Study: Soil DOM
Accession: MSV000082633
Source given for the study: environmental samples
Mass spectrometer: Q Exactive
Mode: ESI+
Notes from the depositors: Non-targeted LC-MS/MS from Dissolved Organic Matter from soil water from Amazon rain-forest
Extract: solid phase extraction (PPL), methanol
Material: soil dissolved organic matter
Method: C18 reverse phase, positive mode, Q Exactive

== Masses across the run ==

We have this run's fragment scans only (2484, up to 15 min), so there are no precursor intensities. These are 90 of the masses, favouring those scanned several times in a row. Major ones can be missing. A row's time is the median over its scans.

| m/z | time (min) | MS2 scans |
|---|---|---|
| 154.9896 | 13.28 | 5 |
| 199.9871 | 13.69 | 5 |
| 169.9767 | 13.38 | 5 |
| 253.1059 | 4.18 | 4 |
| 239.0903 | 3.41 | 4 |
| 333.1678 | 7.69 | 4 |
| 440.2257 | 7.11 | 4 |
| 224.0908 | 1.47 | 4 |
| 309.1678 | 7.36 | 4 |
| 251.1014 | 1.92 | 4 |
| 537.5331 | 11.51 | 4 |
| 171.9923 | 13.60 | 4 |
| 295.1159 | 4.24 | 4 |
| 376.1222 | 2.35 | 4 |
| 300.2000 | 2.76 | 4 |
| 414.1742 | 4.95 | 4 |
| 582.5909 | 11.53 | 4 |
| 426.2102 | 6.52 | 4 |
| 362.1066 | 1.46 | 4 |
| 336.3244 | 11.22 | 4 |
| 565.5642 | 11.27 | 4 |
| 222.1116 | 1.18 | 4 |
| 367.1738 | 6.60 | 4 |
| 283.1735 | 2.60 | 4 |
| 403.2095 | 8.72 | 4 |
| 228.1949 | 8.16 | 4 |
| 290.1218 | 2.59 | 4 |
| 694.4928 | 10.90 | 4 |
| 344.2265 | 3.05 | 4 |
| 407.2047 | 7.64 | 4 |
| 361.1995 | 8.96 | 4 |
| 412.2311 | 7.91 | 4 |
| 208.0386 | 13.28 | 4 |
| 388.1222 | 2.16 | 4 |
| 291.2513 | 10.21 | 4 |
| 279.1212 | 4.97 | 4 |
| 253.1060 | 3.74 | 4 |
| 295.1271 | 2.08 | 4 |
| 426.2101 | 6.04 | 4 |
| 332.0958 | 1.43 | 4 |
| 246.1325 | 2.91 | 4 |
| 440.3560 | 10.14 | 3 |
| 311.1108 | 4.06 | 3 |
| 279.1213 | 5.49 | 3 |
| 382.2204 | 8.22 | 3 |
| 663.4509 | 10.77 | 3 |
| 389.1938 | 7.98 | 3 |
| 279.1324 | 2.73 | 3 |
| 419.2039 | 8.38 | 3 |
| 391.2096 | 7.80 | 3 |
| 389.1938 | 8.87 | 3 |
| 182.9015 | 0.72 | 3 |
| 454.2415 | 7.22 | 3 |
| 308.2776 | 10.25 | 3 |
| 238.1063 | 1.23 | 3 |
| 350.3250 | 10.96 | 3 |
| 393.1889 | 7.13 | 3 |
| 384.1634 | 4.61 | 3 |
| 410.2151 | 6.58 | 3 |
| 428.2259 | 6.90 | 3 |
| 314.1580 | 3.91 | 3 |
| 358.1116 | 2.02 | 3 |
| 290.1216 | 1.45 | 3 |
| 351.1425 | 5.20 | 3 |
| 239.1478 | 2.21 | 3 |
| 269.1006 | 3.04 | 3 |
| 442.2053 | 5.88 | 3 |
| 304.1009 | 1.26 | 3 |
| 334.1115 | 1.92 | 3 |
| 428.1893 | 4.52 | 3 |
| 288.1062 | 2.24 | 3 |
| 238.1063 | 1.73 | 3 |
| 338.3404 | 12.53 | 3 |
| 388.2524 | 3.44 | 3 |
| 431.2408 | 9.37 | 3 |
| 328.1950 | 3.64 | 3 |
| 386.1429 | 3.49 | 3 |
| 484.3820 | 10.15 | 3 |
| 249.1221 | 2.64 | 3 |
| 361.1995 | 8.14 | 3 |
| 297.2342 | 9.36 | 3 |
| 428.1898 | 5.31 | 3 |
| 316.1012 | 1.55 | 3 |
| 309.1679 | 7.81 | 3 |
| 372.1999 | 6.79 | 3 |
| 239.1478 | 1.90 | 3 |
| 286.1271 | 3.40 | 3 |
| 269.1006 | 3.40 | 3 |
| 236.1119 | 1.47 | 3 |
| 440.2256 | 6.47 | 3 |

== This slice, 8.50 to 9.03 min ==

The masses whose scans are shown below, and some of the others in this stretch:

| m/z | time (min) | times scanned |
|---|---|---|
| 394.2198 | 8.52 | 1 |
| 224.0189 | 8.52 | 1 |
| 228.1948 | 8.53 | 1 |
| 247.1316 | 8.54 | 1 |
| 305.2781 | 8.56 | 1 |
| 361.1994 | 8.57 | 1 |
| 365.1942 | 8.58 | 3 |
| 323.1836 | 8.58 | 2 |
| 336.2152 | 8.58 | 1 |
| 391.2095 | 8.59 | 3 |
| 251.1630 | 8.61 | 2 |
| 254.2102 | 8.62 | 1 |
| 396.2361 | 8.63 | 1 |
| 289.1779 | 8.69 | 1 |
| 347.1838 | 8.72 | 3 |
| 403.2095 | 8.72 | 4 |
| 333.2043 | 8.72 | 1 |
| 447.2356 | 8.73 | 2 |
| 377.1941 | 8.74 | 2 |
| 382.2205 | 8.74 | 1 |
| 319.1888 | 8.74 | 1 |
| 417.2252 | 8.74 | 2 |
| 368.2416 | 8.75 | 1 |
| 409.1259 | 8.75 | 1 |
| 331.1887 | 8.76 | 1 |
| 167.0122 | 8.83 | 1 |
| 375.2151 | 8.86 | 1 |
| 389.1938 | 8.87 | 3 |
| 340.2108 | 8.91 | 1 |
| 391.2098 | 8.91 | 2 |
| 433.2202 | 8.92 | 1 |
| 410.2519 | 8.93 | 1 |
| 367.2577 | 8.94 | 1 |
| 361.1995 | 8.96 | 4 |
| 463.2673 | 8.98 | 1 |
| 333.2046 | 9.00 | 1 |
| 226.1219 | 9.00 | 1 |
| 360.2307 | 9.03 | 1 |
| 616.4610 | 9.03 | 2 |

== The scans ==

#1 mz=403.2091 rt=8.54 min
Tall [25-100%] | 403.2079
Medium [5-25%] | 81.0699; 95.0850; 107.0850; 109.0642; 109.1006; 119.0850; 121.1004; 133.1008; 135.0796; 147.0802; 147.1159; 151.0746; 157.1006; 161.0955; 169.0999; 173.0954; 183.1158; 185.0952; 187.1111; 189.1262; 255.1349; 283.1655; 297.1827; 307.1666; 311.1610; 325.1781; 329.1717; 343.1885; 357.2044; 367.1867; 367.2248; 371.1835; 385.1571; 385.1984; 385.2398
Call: Fragments: 385.1984 C23H29O5+, 371.1835 C22H27O5+, 343.1885 C21H27O4+, 325.1781 C21H25O3+, 157.1006 C12H13+, 109.0642 C7H9O+. Best ion formula, uncertain: C23H31O6+. Confidence 0.86.

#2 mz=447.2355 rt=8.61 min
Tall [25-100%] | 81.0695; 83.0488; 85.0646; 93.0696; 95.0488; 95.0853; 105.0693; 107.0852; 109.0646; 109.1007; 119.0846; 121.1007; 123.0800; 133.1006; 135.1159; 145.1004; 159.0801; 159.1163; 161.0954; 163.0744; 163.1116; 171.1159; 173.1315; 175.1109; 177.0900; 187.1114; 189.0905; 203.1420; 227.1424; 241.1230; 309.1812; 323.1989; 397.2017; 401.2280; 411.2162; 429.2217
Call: Peaks explained: 121.1007 C9H13+, 109.1007 C8H13+, 109.0646 C7H9O+, 107.0852 C8H11+. The ion is C25H35O7+. Confidence 0.98.
Candidates for C25H34O7 [M+H]+, with the chance of each: Atranone B, COC1=C(C(C)C)C2CC=C(C)C3OC(C)(O)C4C(=O)OC(=C(C)CCC2(C)OC1=O)C34 (8%); C=C1C2CCC3(C)C(C(C)=O)OC(=O)CC13OC1CC(=O)C(C)(C)C(CC(=O)OC)C12C (4%); not listed (88%)

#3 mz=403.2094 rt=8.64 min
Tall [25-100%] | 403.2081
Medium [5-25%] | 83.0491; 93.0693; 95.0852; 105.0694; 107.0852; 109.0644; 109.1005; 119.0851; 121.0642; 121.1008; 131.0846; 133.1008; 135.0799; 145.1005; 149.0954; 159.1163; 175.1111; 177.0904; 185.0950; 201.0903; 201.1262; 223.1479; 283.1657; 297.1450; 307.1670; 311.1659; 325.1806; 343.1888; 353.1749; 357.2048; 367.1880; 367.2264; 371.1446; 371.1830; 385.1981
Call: Fragments: 135.0799 C9H11O+, 119.0851 C9H11+, 107.0852 C8H11+, 95.0852 C7H11+. The ion is C23H31O6+. Confidence 1.00.

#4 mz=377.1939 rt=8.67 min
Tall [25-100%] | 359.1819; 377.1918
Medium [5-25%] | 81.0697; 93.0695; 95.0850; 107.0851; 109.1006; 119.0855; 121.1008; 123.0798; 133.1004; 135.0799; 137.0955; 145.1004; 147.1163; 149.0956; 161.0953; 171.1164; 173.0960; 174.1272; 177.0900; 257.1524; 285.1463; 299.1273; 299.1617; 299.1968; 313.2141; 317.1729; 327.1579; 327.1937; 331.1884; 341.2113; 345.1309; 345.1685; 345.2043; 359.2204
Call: Precursor loses CH4O to 345.1685, CH2O2 to 331.1884, C2H4O2 to 317.1729. Small ions: 174.1272 C12H16N+, 133.1004 C10H13+, 121.1008 C9H13+, 107.0851 C8H11+, 95.0850 C7H11+.

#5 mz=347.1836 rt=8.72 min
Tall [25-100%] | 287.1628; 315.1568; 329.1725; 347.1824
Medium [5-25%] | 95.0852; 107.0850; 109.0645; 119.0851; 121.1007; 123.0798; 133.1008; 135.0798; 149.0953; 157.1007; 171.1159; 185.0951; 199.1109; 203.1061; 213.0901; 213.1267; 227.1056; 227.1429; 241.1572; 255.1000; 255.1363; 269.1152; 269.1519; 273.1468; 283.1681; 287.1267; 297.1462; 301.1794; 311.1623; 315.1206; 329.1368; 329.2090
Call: Fragments: 329.1725 C20H25O4+, 315.1568 C19H23O4+, 301.1794 C19H25O3+, 287.1628 C18H23O3+, 269.1519 C18H21O2+, 119.0851 C9H11+. The ion is C20H27O5+. Confidence 1.00.

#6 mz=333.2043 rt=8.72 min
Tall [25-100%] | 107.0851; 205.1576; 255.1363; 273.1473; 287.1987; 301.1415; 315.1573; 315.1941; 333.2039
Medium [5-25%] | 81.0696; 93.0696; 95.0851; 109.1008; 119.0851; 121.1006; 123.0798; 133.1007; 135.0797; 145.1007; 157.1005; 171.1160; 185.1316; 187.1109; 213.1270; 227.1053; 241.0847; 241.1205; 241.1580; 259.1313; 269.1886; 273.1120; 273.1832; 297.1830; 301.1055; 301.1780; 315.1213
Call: Assigned ions: 315.1941 C20H27O3+, 287.1987 C19H27O2+, 273.1473 C17H21O3+, 255.1363 C17H19O2+, 205.1576 C14H21O+, 107.0851 C8H11+. The ion is C20H29O4+. Confidence 0.99.

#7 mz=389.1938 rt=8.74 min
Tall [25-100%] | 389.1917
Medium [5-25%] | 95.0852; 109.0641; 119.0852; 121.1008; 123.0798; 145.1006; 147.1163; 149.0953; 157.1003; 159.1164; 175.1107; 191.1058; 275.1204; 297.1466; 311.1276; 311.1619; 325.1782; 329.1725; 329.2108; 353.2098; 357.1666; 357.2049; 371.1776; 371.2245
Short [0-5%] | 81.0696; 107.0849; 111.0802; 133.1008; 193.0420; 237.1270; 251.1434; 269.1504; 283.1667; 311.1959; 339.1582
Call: Precursor loses C2H4O2 to 329.1725, CH2O2 + H2O to 325.1782. Small ions: 157.1003 C12H13+, 123.0798 C8H11O+, 121.1008 C9H13+, 119.0852 C9H11+, 95.0852 C7H11+.

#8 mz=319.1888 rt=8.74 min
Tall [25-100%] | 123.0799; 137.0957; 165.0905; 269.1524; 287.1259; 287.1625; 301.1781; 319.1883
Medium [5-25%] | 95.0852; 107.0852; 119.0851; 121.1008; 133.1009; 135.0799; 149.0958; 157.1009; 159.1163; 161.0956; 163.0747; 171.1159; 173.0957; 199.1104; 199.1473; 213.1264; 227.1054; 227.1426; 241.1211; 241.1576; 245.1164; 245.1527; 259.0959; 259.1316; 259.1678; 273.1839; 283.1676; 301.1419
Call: Assigned product ions: 165.0905 C10H13O2+, 123.0799 C8H11O+. The ion is C19H27O4+. Confidence 0.99.

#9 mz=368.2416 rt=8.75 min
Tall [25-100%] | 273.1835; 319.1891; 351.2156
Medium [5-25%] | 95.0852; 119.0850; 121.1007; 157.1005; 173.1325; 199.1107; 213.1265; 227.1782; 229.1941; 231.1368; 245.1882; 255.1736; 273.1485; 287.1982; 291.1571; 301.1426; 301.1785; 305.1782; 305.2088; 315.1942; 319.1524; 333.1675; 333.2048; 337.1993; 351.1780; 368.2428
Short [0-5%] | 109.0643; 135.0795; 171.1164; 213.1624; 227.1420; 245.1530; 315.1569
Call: Fragment formulas: 319.1891 C19H27O4+, 273.1835 C18H25O2+. Ion C20H34NO5+, likely [M+NH4]+ of C20H30O5; structure open. Confidence 0.98.

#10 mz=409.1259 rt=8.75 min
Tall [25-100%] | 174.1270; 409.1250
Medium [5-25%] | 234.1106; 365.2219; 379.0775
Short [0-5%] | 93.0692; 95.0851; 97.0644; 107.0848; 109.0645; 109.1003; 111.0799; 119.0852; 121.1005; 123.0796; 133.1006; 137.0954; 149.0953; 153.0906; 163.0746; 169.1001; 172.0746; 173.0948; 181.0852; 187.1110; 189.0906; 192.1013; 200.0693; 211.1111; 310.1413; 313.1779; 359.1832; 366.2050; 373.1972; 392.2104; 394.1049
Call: Small ions: 174.1270 C12H16N+, 133.1006 C10H13+, 121.1005 C9H13+, 119.0852 C9H11+, 95.0851 C7H11+.

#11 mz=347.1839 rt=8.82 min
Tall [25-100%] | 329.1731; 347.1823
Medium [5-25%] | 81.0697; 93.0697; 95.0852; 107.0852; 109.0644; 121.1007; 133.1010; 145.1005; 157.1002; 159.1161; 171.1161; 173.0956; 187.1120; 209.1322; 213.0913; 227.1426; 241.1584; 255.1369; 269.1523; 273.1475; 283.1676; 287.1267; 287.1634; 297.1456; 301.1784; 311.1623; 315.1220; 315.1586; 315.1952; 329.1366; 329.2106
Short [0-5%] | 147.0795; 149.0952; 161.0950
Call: The ion is C20H27O5+. Confidence 1.00.

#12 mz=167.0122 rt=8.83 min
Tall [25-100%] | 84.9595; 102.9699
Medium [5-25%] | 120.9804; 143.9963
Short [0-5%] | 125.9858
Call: Likely inorganic or metal-containing ion. Confidence 0.80.

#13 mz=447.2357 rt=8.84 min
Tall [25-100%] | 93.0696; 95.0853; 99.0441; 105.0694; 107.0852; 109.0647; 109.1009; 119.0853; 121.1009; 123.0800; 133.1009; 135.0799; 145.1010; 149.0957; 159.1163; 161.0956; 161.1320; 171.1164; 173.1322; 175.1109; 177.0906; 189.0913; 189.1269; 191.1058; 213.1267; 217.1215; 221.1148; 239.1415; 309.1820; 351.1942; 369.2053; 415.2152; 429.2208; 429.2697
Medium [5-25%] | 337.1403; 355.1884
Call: Tentative formulas, best first: C25H35O7+, score 0.74. If right, neutral C25H34O7, [M+H]+. Under C25H35O7+: fragments: 133.1009 C10H13+, 121.1009 C9H13+, 109.0647 C7H9O+, 107.0852 C8H11+, 105.0694 C8H9+, 95.0853 C7H11+.

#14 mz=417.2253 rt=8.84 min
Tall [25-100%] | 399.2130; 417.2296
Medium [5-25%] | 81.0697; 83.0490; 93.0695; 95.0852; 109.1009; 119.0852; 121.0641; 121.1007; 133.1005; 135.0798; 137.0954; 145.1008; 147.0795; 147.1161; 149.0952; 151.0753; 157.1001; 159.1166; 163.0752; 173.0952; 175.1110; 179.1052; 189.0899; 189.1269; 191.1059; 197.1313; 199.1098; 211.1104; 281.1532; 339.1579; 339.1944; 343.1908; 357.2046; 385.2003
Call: Precursor loses CH4O to 385.2003, C2H4O2 to 357.2046. Small ions: 135.0798 C9H11O+, 121.1007 C9H13+, 119.0852 C9H11+, 95.0852 C7H11+, 93.0695 C7H9+.

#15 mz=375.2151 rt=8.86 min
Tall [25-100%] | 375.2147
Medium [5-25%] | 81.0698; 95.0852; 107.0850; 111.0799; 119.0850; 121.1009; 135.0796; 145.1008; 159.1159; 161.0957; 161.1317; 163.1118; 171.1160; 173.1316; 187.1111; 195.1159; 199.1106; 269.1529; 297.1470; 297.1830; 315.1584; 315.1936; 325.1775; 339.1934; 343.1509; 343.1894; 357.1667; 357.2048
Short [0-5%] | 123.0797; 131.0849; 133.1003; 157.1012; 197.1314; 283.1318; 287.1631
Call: Assigned ions: 357.2048 C22H29O4+, 343.1894 C21H27O4+, 297.1830 C20H25O2+, 297.1470 C19H21O3+, 145.1008 C11H13+, 107.0850 C8H11+. The ion is C22H31O5+. Confidence 1.00.

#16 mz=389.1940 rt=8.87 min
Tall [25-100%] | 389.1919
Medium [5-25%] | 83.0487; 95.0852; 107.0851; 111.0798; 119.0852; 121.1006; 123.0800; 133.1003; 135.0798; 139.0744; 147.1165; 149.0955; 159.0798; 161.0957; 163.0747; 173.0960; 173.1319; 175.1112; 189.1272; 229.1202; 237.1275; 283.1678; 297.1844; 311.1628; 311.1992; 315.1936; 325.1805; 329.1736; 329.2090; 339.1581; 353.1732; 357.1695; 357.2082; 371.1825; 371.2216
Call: Precursor loses H2O to 371.1825, 2 H2O to 353.1732, C2H4O2 to 329.1736, C2H2O3 to 315.1936. Small ions: 135.0798 C9H11O+, 121.1006 C9H13+, 119.0852 C9H11+, 107.0851 C8H11+, 95.0852 C7H11+.

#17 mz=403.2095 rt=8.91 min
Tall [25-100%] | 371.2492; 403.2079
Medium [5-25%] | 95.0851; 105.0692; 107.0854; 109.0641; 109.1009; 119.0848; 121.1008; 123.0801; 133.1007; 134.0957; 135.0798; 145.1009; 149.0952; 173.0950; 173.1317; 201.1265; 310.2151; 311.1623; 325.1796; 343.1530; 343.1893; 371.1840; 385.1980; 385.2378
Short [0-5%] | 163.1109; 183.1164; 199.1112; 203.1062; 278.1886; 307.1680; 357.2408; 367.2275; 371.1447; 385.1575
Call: Fragments: 371.1840 C22H27O5+, 325.1796 C21H25O3+, 123.0801 C8H11O+, 95.0851 C7H11+. Best ion formula, uncertain: C23H31O6+. Confidence 0.74.

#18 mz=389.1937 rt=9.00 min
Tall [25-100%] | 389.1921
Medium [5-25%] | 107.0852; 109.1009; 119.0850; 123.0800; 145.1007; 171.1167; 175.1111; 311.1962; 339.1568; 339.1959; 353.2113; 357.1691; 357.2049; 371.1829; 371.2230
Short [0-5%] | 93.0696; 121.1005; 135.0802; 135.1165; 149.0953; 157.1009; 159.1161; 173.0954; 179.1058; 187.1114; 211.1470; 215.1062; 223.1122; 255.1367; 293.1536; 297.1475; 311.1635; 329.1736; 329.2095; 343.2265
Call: Assigned ions: 371.1829 C22H27O5+, 175.1111 C12H15O+, 119.0850 C9H11+. Best ion formula, uncertain: C22H29O6+. Confidence 0.81.

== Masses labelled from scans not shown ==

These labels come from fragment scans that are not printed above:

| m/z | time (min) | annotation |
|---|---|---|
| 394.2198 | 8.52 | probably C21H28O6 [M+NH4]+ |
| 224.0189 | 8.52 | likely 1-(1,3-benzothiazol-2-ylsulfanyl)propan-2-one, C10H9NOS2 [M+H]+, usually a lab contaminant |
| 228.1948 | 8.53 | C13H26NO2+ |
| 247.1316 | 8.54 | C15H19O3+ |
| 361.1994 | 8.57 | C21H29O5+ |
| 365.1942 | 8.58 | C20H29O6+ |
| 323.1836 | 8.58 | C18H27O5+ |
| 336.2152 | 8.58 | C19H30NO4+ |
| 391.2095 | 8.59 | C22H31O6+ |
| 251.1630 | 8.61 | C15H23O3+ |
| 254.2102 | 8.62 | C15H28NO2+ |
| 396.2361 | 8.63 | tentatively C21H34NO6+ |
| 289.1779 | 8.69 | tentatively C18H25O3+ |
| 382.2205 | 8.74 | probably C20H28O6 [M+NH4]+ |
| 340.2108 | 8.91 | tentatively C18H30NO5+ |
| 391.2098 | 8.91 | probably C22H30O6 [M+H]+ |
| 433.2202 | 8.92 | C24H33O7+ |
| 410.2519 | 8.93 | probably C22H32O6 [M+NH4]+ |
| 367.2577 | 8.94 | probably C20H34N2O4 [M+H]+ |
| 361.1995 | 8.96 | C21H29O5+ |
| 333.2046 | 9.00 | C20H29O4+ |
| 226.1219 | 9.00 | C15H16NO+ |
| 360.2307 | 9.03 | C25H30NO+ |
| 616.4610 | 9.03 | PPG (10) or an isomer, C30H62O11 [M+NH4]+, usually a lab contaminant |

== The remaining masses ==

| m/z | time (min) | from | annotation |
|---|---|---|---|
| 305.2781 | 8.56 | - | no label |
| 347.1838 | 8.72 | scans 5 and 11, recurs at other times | C20H27O5+ (perhaps background, or a peak's tail) |
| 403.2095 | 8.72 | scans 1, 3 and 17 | tentatively C23H31O6+ |
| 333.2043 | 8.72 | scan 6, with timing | probably [M+H-H2O]+ of the molecule that gives 368.2416 (C20H30O5) |
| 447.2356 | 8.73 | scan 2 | C25H35O7+ |
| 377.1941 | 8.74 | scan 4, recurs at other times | no label (perhaps background, or a peak's tail) |
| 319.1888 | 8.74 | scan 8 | C19H27O4+ |
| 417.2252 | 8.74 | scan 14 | no label |
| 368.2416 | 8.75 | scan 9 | probably C20H30O5 [M+NH4]+ |
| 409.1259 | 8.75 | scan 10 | no label |
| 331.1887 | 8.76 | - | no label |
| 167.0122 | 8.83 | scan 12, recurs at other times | probably an inorganic or metal-containing ion (perhaps background, or a peak's tail) |
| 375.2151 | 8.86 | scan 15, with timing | probably [M+H-H2O]+ of the molecule that gives 410.2519 (C22H32O6) |
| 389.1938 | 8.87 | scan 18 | tentatively C22H29O6+ |
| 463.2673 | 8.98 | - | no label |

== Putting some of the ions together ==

- At 8.75 min, 2 masses probably come from one molecule, C20H30O5: 368.2416 [M+NH4]+ and 333.2043 [M+H-H2O]+.
- At 8.93 min, 2 masses probably come from one molecule, C22H32O6: 410.2519 [M+NH4]+ and 375.2151 [M+H-H2O]+.